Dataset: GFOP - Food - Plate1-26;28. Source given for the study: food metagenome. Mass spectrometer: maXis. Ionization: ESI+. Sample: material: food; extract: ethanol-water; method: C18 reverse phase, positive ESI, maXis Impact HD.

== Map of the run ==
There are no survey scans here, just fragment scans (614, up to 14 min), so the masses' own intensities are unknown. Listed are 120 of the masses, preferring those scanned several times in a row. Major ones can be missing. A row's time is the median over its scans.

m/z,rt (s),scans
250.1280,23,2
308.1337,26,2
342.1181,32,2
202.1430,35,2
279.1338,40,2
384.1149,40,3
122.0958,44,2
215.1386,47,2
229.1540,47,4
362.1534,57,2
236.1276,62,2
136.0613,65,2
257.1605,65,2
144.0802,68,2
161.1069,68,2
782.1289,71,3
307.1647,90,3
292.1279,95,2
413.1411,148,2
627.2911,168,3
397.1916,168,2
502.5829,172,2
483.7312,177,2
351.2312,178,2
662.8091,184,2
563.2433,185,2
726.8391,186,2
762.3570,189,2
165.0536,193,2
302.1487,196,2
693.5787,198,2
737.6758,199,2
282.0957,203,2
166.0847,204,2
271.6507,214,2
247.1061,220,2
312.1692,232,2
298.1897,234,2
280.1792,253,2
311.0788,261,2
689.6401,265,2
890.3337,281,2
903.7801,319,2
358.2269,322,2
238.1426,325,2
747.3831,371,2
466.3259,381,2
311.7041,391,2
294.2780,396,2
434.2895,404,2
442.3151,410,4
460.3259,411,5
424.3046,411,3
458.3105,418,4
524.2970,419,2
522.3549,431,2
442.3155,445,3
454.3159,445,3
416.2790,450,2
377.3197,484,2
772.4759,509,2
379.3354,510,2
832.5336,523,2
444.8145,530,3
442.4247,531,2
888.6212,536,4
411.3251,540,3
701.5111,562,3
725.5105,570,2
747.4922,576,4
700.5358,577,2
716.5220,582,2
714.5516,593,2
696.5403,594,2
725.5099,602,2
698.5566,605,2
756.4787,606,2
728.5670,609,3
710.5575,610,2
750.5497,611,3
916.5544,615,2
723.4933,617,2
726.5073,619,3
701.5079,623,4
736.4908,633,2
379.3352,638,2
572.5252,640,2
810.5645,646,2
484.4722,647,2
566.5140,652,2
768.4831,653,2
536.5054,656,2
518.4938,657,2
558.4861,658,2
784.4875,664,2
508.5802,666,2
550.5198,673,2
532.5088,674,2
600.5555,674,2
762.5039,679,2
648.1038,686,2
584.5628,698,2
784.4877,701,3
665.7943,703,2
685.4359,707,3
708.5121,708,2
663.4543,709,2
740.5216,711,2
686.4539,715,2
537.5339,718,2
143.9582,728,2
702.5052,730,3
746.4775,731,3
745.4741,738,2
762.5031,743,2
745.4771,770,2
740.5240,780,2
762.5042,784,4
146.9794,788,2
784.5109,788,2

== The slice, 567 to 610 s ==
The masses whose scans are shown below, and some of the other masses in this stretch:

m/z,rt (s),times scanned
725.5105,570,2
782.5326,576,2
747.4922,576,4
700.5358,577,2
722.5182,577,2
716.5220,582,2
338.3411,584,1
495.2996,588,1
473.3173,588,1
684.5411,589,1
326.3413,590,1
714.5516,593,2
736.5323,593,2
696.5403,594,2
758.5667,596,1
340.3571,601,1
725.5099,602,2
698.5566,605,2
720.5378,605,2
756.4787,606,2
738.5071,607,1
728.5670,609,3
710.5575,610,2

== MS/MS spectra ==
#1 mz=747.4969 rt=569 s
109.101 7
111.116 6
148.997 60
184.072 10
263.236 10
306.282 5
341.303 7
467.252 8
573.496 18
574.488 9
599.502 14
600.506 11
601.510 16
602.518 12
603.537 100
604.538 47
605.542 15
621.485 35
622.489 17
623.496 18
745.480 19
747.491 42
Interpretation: C41H73NaO8P+; most likely C41H73O8P as [M+Na]+. No structure assigned. (p = 0.95). Class: Glycerophospholipids.
Peak assignments: 109.101: C8H13+ | 111.116: C8H15+ | 148.997: C2H7NaO4P+ | 341.303: C21H41O3+ | 603.537: C39H71O4+ loss of C2H2NaO4P | 747.491: C41H73NaO8P+ (precursor)

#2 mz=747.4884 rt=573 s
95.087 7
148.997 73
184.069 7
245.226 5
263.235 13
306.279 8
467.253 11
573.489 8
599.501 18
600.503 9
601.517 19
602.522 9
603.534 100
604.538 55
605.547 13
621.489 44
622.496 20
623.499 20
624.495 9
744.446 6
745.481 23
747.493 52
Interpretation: C41H73NaO8P+; most likely C41H73O8P as [M+Na]+. No structure assigned. (p = 0.96). Class: Glycerophospholipids.
Peak assignments: 148.997: C2H7NaO4P+ | 245.226: C18H29+ | 573.489: C37H65O4+ loss of C4H8NaO4P | 605.547: C39H73O4+ loss of C2NaO4P | 623.499: C39H68NaO4+ loss of C2H5O4P | 747.493: C41H73NaO8P+ (precursor)

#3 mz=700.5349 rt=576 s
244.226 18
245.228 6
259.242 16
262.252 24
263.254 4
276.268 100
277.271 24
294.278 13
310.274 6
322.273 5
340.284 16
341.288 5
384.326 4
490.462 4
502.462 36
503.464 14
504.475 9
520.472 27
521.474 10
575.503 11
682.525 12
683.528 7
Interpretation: [M+H]+ of HexCer 33:2;O3, C39H73NO9. (p = 0.93).
Peak assignments: 244.226: C14H30NO2+ | 259.242: C19H31+ | 262.252: C18H32N+ | 276.268: C19H34N+ | 294.278: C19H36NO+ | 310.274: C19H36NO2+ | 322.273: C20H36NO2+ | 340.284: C20H38NO3+ | 384.326: C26H42NO+ | 490.462: C32H60NO2+ | 502.462: C33H60NO2+ loss of C6H14O7 | 504.475: C33H62NO2+ loss of C6H12O7 | 520.472: C33H62NO3+ loss of C6H12O6 | 575.503: C37H67O4+ loss of C2H7NO5 | 682.525: C39H72NO8+ loss of H2O

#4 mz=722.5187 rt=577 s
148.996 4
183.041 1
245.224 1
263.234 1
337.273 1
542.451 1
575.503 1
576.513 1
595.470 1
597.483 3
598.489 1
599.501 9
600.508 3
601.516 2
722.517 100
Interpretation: Appears at about the same time as scan 3, and together they fit one molecule, C39H73NO9, as [M+H]+ there and [M+Na]+ here. Probably HexCer 33:2;O3, C39H73NO9, as [M+Na]+. Another ion of the same compound would help confirm this. (p = 0.87).
Peak assignments: 542.451: C33H61NNaO3+ loss of C6H12O6 | 597.483: C37H66NaO4+ loss of C2H7NO5 | 599.501: C37H68NaO4+ loss of C2H5NO5 | 601.516: C37H70NaO4+ loss of C2H3NO5 | 722.517: C39H73NNaO9+ (precursor)

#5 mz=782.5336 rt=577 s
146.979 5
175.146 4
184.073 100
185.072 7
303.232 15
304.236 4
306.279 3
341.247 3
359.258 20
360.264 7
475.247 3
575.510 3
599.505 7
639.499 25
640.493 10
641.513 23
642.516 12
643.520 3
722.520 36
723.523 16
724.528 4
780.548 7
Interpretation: Ion formula probably C43H77NO9P+. (p = 0.56).
Peak assignments: 175.146: C13H19+ | 184.073: C5H15NO4P+ | 303.232: C20H31O2+ | 359.258: C23H35O3+ | 599.505: C39H67O4+ loss of C4H10NO5P | 641.513: C41H69O5+ loss of C2H8NO4P | 642.516: C37H73NO5P+ loss of C6H4O4

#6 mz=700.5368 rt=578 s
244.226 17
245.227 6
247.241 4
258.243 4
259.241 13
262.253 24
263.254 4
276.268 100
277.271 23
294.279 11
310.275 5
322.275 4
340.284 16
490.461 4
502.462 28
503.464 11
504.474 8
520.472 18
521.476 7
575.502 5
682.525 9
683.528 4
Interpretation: [M+H]+ of HexCer 33:2;O3, C39H73NO9. (p = 0.94).
Peak assignments: 244.226: C14H30NO2+ | 259.241: C19H31+ | 262.253: C18H32N+ | 276.268: C19H34N+ | 294.279: C19H36NO+ | 310.275: C19H36NO2+ | 340.284: C20H38NO3+ | 502.462: C33H60NO2+ loss of C6H14O7 | 504.474: C33H62NO2+ loss of C6H12O7 | 520.472: C33H62NO3+ loss of C6H12O6 | 575.502: C37H67O4+ loss of C2H7NO5 | 682.525: C39H72NO8+ loss of H2O

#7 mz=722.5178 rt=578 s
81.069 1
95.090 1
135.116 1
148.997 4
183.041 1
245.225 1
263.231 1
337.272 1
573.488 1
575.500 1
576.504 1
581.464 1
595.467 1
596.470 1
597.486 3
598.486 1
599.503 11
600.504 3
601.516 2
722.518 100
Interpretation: Appears at about the same time as scan 3, and together they fit one molecule, C39H73NO9, as [M+H]+ there and [M+Na]+ here. Probably HexCer 33:2;O3, C39H73NO9, as [M+Na]+. Another ion of the same compound would help confirm this. (p = 0.87).
Peak assignments: 81.069: C6H9+ | 135.116: C10H15+ | 581.464: C31H65O9+ loss of C8H8NNa | 597.486: C37H66NaO4+ loss of C2H7NO5 | 599.503: C37H68NaO4+ loss of C2H5NO5 | 601.516: C37H70NaO4+ loss of C2H3NO5 | 722.518: C39H73NNaO9+ (precursor)

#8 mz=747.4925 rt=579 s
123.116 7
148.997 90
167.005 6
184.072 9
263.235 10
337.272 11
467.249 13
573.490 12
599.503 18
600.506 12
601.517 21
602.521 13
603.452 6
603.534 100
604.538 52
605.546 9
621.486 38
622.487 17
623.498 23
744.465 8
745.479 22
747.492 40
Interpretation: C41H73NaO8P+; most likely C41H73O8P as [M+Na]+. No structure assigned. (p = 0.96). Class: Glycerophospholipids.
Peak assignments: 123.116: C9H15+ | 148.997: C2H7NaO4P+ | 573.490: C37H65O4+ loss of C4H8NaO4P | 605.546: C39H73O4+ loss of C2NaO4P | 623.498: C39H68NaO4+ loss of C2H5O4P | 747.492: C41H73NaO8P+ (precursor)

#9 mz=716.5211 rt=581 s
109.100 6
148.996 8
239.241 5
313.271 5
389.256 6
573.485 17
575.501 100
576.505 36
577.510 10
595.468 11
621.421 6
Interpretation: Lipid: PE 34:2 (C39H74NO8P, [M+H]+).
Peak assignments: 109.100: C8H13+ | 313.271: C19H37O3+ | 573.485: C37H65O4+ | 575.501: C37H67O4+ loss of C2H8NO4P | 595.468: C32H68O7P+ loss of C7H7NO | 621.421: C36H62O6P+

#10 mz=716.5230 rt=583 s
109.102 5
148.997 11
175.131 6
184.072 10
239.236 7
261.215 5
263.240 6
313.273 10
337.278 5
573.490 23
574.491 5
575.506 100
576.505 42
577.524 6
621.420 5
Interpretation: Composition C39H75NO8P+; not identified further. (p = 1.00). Class: Glycerophospholipids.
Peak assignments: 109.102: C8H13+ | 175.131: C9H19O3+ | 184.072: C5H15NO4P+ | 239.236: C16H31O+ | 313.273: C19H37O3+ | 573.490: C37H65O4+ | 575.506: C37H67O4+ loss of C2H8NO4P | 576.505: C33H71NO4P+ loss of C6H4O4 | 621.420: C36H62O6P+

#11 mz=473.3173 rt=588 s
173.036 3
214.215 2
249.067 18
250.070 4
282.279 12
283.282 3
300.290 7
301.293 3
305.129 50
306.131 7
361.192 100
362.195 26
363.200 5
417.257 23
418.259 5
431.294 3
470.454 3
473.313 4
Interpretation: C29H46O3P+; most likely C29H45O3P as [M+H]+. No structure assigned. (p = 0.94). Class: Benzene and substituted derivatives.
Candidates for C29H45O3P [M+H]+, with the chance of each: 0.25 CC(C)(C)c1ccc(OP(C)(=O)Oc2ccc(C(C)(C)C)cc2C(C)(C)C)c(C(C)(C)C)c1 | 0.14 bis(2,4-ditert-butylphenyl) methyl phosphite, COP(Oc1ccc(C(C)(C)C)cc1C(C)(C)C)Oc1ccc(C(C)(C)C)cc1C(C)(C)C | 0.11 Cc1cc(C(C)(C)C)c(OP(O)Oc2ccc(C(C)(C)C)cc2C(C)(C)C)c(C(C)(C)C)c1 | 0.50 something else
Peak assignments: 305.129: C17H22O3P+ loss of C12H24 | 361.192: C21H30O3P+ loss of C8H16 | 417.257: C25H38O3P+ loss of C4H8 | 473.313: C29H46O3P+ (precursor)

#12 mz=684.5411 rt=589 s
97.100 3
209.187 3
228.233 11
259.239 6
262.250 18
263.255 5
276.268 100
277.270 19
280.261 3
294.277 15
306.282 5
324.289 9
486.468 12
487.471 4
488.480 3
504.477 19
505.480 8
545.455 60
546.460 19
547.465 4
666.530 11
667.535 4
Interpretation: C39H74NO8+; most likely C39H73NO8 as [M+H]+. No structure assigned. (p = 0.96). Class: Sphingolipids.
Peak assignments: 228.233: C14H30NO+ | 259.239: C19H31+ | 262.250: C18H32N+ | 276.268: C19H34N+ | 294.277: C19H36NO+ | 324.289: C20H38NO2+ | 486.468: C33H60NO+ loss of C6H14O7 | 504.477: C33H62NO2+ loss of C6H12O6 | 666.530: C39H72NO7+ loss of H2O

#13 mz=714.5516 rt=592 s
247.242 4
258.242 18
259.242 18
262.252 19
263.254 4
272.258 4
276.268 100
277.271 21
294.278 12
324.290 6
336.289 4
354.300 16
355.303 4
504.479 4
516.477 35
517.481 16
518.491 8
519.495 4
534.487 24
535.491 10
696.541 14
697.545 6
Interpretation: C40H76NO9+; most likely C40H75NO9 as [M+H]+. No structure assigned. (p = 0.98). Class: Sphingolipids.
Peak assignments: 258.242: C15H32NO2+ | 259.242: C19H31+ | 262.252: C18H32N+ | 276.268: C19H34N+ | 294.278: C19H36NO+ | 324.290: C20H38NO2+ | 336.289: C21H38NO2+ | 354.300: C21H40NO3+ | 504.479: C33H62NO2+ | 516.477: C34H62NO2+ loss of C6H14O7 | 518.491: C34H64NO2+ loss of C6H12O7 | 534.487: C34H64NO3+ loss of C6H12O6 | 696.541: C40H74NO8+ loss of H2O

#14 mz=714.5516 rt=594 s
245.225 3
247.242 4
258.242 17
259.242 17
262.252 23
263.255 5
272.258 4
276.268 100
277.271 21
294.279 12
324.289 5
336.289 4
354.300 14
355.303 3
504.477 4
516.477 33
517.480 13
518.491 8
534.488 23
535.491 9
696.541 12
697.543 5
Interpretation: C40H76NO9+; most likely C40H75NO9 as [M+H]+. No structure assigned. (p = 0.98). Class: Sphingolipids.
Peak assignments: 258.242: C15H32NO2+ | 259.242: C19H31+ | 262.252: C18H32N+ | 276.268: C19H34N+ | 294.279: C19H36NO+ | 324.289: C20H38NO2+ | 336.289: C21H38NO2+ | 354.300: C21H40NO3+ | 516.477: C34H62NO2+ loss of C6H14O7 | 518.491: C34H64NO2+ loss of C6H12O7 | 534.488: C34H64NO3+ loss of C6H12O6 | 696.541: C40H74NO8+ loss of H2O

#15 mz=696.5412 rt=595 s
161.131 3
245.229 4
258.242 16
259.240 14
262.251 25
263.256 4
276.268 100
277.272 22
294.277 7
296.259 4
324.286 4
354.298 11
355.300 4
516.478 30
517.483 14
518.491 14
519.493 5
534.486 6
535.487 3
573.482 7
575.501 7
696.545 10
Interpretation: Appears at about the same time as scan 13, and the two masses fit one molecule, C40H75NO9, as [M+H]+ there and [M+H-H2O]+ here. From this scan alone: A weak lead: HexCer 34:3;O2, C40H73NO8, [M+H]+. (p = 0.57).
Peak assignments: 258.242: C15H32NO2+ | 259.240: C19H31+ | 262.251: C18H32N+ | 276.268: C19H34N+ | 294.277: C19H36NO+ | 324.286: C20H38NO2+ | 354.298: C21H40NO3+ | 516.478: C34H62NO2+ loss of C6H12O6 | 518.491: C34H64NO2+ loss of C6H10O6 | 534.486: C34H64NO3+ loss of C6H10O5 | 573.482: C37H65O4+ loss of C3H9NO4 | 575.501: C37H67O4+ loss of C3H7NO4 | 696.545: C40H74NO8+ (precursor)

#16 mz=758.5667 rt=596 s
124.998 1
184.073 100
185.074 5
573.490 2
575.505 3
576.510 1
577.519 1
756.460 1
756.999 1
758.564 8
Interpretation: Fragments are those of a phosphatidylcholine. Mass fits PC 34:2, C42H80NO8P, as [M+H]+.
Peak assignments: 184.073: C5H15NO4P+ | 758.564: C42H81NO8P+ (precursor)

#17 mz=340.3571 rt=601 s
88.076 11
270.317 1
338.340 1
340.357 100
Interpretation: C22H46NO+; most likely C22H45NO as [M+H]+. No structure assigned. (p = 0.98).
Candidates for C22H45NO [M+H]+, with the chance of each: 0.11 N-octadecylbutanamide, CCCCCCCCCCCCCCCCCCNC(=O)CCC | 0.06 4-octadecylmorpholine, CCCCCCCCCCCCCCCCCCN1CCOCC1 | 0.03 2-methyl-N-octadecylpropanamide, CCCCCCCCCCCCCCCCCCNC(=O)C(C)C | 0.80 something else
Peak assignments: 88.076: C4H10NO+ | 340.357: C22H46NO+ (precursor)

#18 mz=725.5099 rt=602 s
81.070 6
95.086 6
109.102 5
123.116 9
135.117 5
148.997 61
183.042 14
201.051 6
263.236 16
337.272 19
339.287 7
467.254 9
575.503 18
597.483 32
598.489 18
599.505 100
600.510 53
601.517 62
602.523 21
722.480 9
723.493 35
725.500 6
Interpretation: [M+H]+ of C41H73O8P; a weak lead is CCCCCC=CCC=CCCCCCCCC(=O)OCC(COP(=O)(O)OCC)OC(=O)CCCCCCCC=CCC=CCCCCC or something close to it. (p = 0.53). Class: Glycerophospholipids.
Peak assignments: 81.070: C6H9+ | 95.086: C7H11+ | 109.102: C8H13+ | 123.116: C9H15+ | 135.117: C10H15+ | 201.051: C5H14O6P+ | 263.236: C18H31O+ | 337.272: C21H37O3+ | 339.287: C21H39O3+ | 467.254: C25H40O6P+ | 575.503: C37H67O4+ loss of C4H7O4P | 599.505: C39H67O4+ loss of C2H7O4P | 601.517: C39H69O4+ loss of C2H5O4P

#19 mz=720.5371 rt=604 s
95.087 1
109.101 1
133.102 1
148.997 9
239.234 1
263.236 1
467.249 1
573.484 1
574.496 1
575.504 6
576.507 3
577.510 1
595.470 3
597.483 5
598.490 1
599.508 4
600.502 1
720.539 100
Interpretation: Small ions: 109.101 C8H13+, 95.087 C7H11+.

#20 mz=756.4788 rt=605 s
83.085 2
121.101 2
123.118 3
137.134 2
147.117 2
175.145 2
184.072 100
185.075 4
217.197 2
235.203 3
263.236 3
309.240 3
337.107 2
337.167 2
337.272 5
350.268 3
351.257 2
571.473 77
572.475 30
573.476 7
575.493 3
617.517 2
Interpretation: Fragments are those of a phosphatidylserine. Mass fits PS 34:4, C40H70NO10P, as [M+H]+.
Peak assignments: 337.272: C21H37O3+ | 571.473: C37H63O4+ loss of C3H8NO6P

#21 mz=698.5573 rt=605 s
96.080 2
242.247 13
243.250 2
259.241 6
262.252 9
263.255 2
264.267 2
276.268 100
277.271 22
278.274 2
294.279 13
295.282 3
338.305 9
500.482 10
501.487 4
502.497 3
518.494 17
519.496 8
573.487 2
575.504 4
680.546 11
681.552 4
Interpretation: Probably HexCer 34:2;O2, C40H75NO8, as [M+H]+. (p = 0.89).
Peak assignments: 242.247: C15H32NO+ | 259.241: C19H31+ | 262.252: C18H32N+ | 276.268: C19H34N+ | 294.279: C19H36NO+ | 338.305: C21H40NO2+ | 500.482: C34H62NO+ loss of C6H14O7 | 518.494: C34H64NO2+ loss of C6H12O6 | 680.546: C40H74NO7+ loss of H2O

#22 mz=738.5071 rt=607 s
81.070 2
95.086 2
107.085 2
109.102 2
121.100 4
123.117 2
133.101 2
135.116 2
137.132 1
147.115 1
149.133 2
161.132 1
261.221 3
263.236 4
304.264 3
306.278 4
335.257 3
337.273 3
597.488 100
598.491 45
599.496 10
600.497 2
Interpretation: PE 36:5, C41H72NO8P, [M+H]+; phosphatidylethanolamine by its class-specific fragments.
Peak assignments: 263.236: C18H31O+ | 597.488: C39H65O4+ loss of C2H8NO4P

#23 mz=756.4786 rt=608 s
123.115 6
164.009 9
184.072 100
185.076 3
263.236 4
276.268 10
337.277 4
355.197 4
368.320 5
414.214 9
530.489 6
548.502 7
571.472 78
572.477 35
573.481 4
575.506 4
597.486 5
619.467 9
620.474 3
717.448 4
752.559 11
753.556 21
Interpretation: PS 34:4, C40H70NO10P, [M+H]+; phosphatidylserine by its class-specific fragments. Only the total of carbons and double bonds is known.
Peak assignments: 123.115: C9H15+ | 164.009: C4H7NO4P+ | 276.268: C19H34N+ | 530.489: C35H64NO2+ | 548.502: C35H66NO3+ | 571.472: C37H63O4+ loss of C3H8NO6P | 597.486: C39H65O4+ loss of CH6NO6P | 619.467: C34H68O7P+ loss of C6H3NO3

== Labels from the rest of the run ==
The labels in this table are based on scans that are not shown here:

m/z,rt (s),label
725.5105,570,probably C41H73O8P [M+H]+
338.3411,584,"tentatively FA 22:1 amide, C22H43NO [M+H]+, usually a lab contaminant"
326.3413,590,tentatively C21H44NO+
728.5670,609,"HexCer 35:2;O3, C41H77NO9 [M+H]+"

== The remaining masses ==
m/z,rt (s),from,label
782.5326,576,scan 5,tentatively C43H77NO9P+
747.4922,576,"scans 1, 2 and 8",probably C41H73O8P [M+Na]+
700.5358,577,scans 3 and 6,"HexCer 33:2;O3, C39H73NO9 [M+H]+"
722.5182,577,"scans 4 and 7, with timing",probably [M+Na]+ of the molecule that gives 700.5358 (HexCer 33:2;O3)
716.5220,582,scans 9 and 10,"PE 34:2, C39H74NO8P [M+H]+"
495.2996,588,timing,probably [M+Na]+ of the molecule that gives 473.3173 (C29H45O3P)
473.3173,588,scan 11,probably C29H45O3P [M+H]+
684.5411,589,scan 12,probably C39H73NO8 [M+H]+
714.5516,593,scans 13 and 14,probably C40H75NO9 [M+H]+
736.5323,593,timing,probably [M+Na]+ of the molecule that gives 714.5516 (C40H75NO9)
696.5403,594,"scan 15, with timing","tentatively HexCer 34:3;O2, C40H73NO8 [M+H]+, though it may just be [M+H-H2O]+ of the molecule that gives 714.5516 (C40H75NO9)"
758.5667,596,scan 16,"PC 34:2, C42H80NO8P [M+H]+"
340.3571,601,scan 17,probably C22H45NO [M+H]+
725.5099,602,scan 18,"tentatively CCCCCC=CCC=CCCCCCCCC(=O)OCC(COP(=O)(O)OCC)OC(=O)CCCCCCCC=CCC=CCCCCC or an isomer, C41H73O8P [M+H]+"
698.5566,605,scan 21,"likely HexCer 34:2;O2, C40H75NO8 [M+H]+"
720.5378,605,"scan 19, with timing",probably [M+Na]+ of the molecule that gives 698.5566 (likely HexCer 34:2;O2)
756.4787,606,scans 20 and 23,"PS 34:4, C40H70NO10P [M+H]+"
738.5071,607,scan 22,"PE 36:5, C41H72NO8P [M+H]+"
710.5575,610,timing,probably [M+H-H2O]+ of the molecule that gives 728.5670 (HexCer 35:2;O3)

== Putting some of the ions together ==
- At 577 s, 2 masses probably come from one molecule, HexCer 33:2;O3 (C39H73NO9): 700.5358 [M+H]+ and 722.5182 [M+Na]+.
- At 588 s, 2 masses probably come from one molecule, C29H45O3P: 473.3173 [M+H]+ and 495.2996 [M+Na]+.
- At 593 s, 2 masses probably come from one molecule, C40H75NO9: 714.5516 [M+H]+ and 736.5323 [M+Na]+.
- At 605 s, 2 masses probably come from one molecule, likely HexCer 34:2;O2 (C40H75NO8): 698.5566 [M+H]+ and 720.5378 [M+Na]+.
- At 609 s, 2 masses probably come from one molecule, HexCer 35:2;O3 (C41H77NO9): 728.5670 [M+H]+ and 710.5575 [M+H-H2O]+.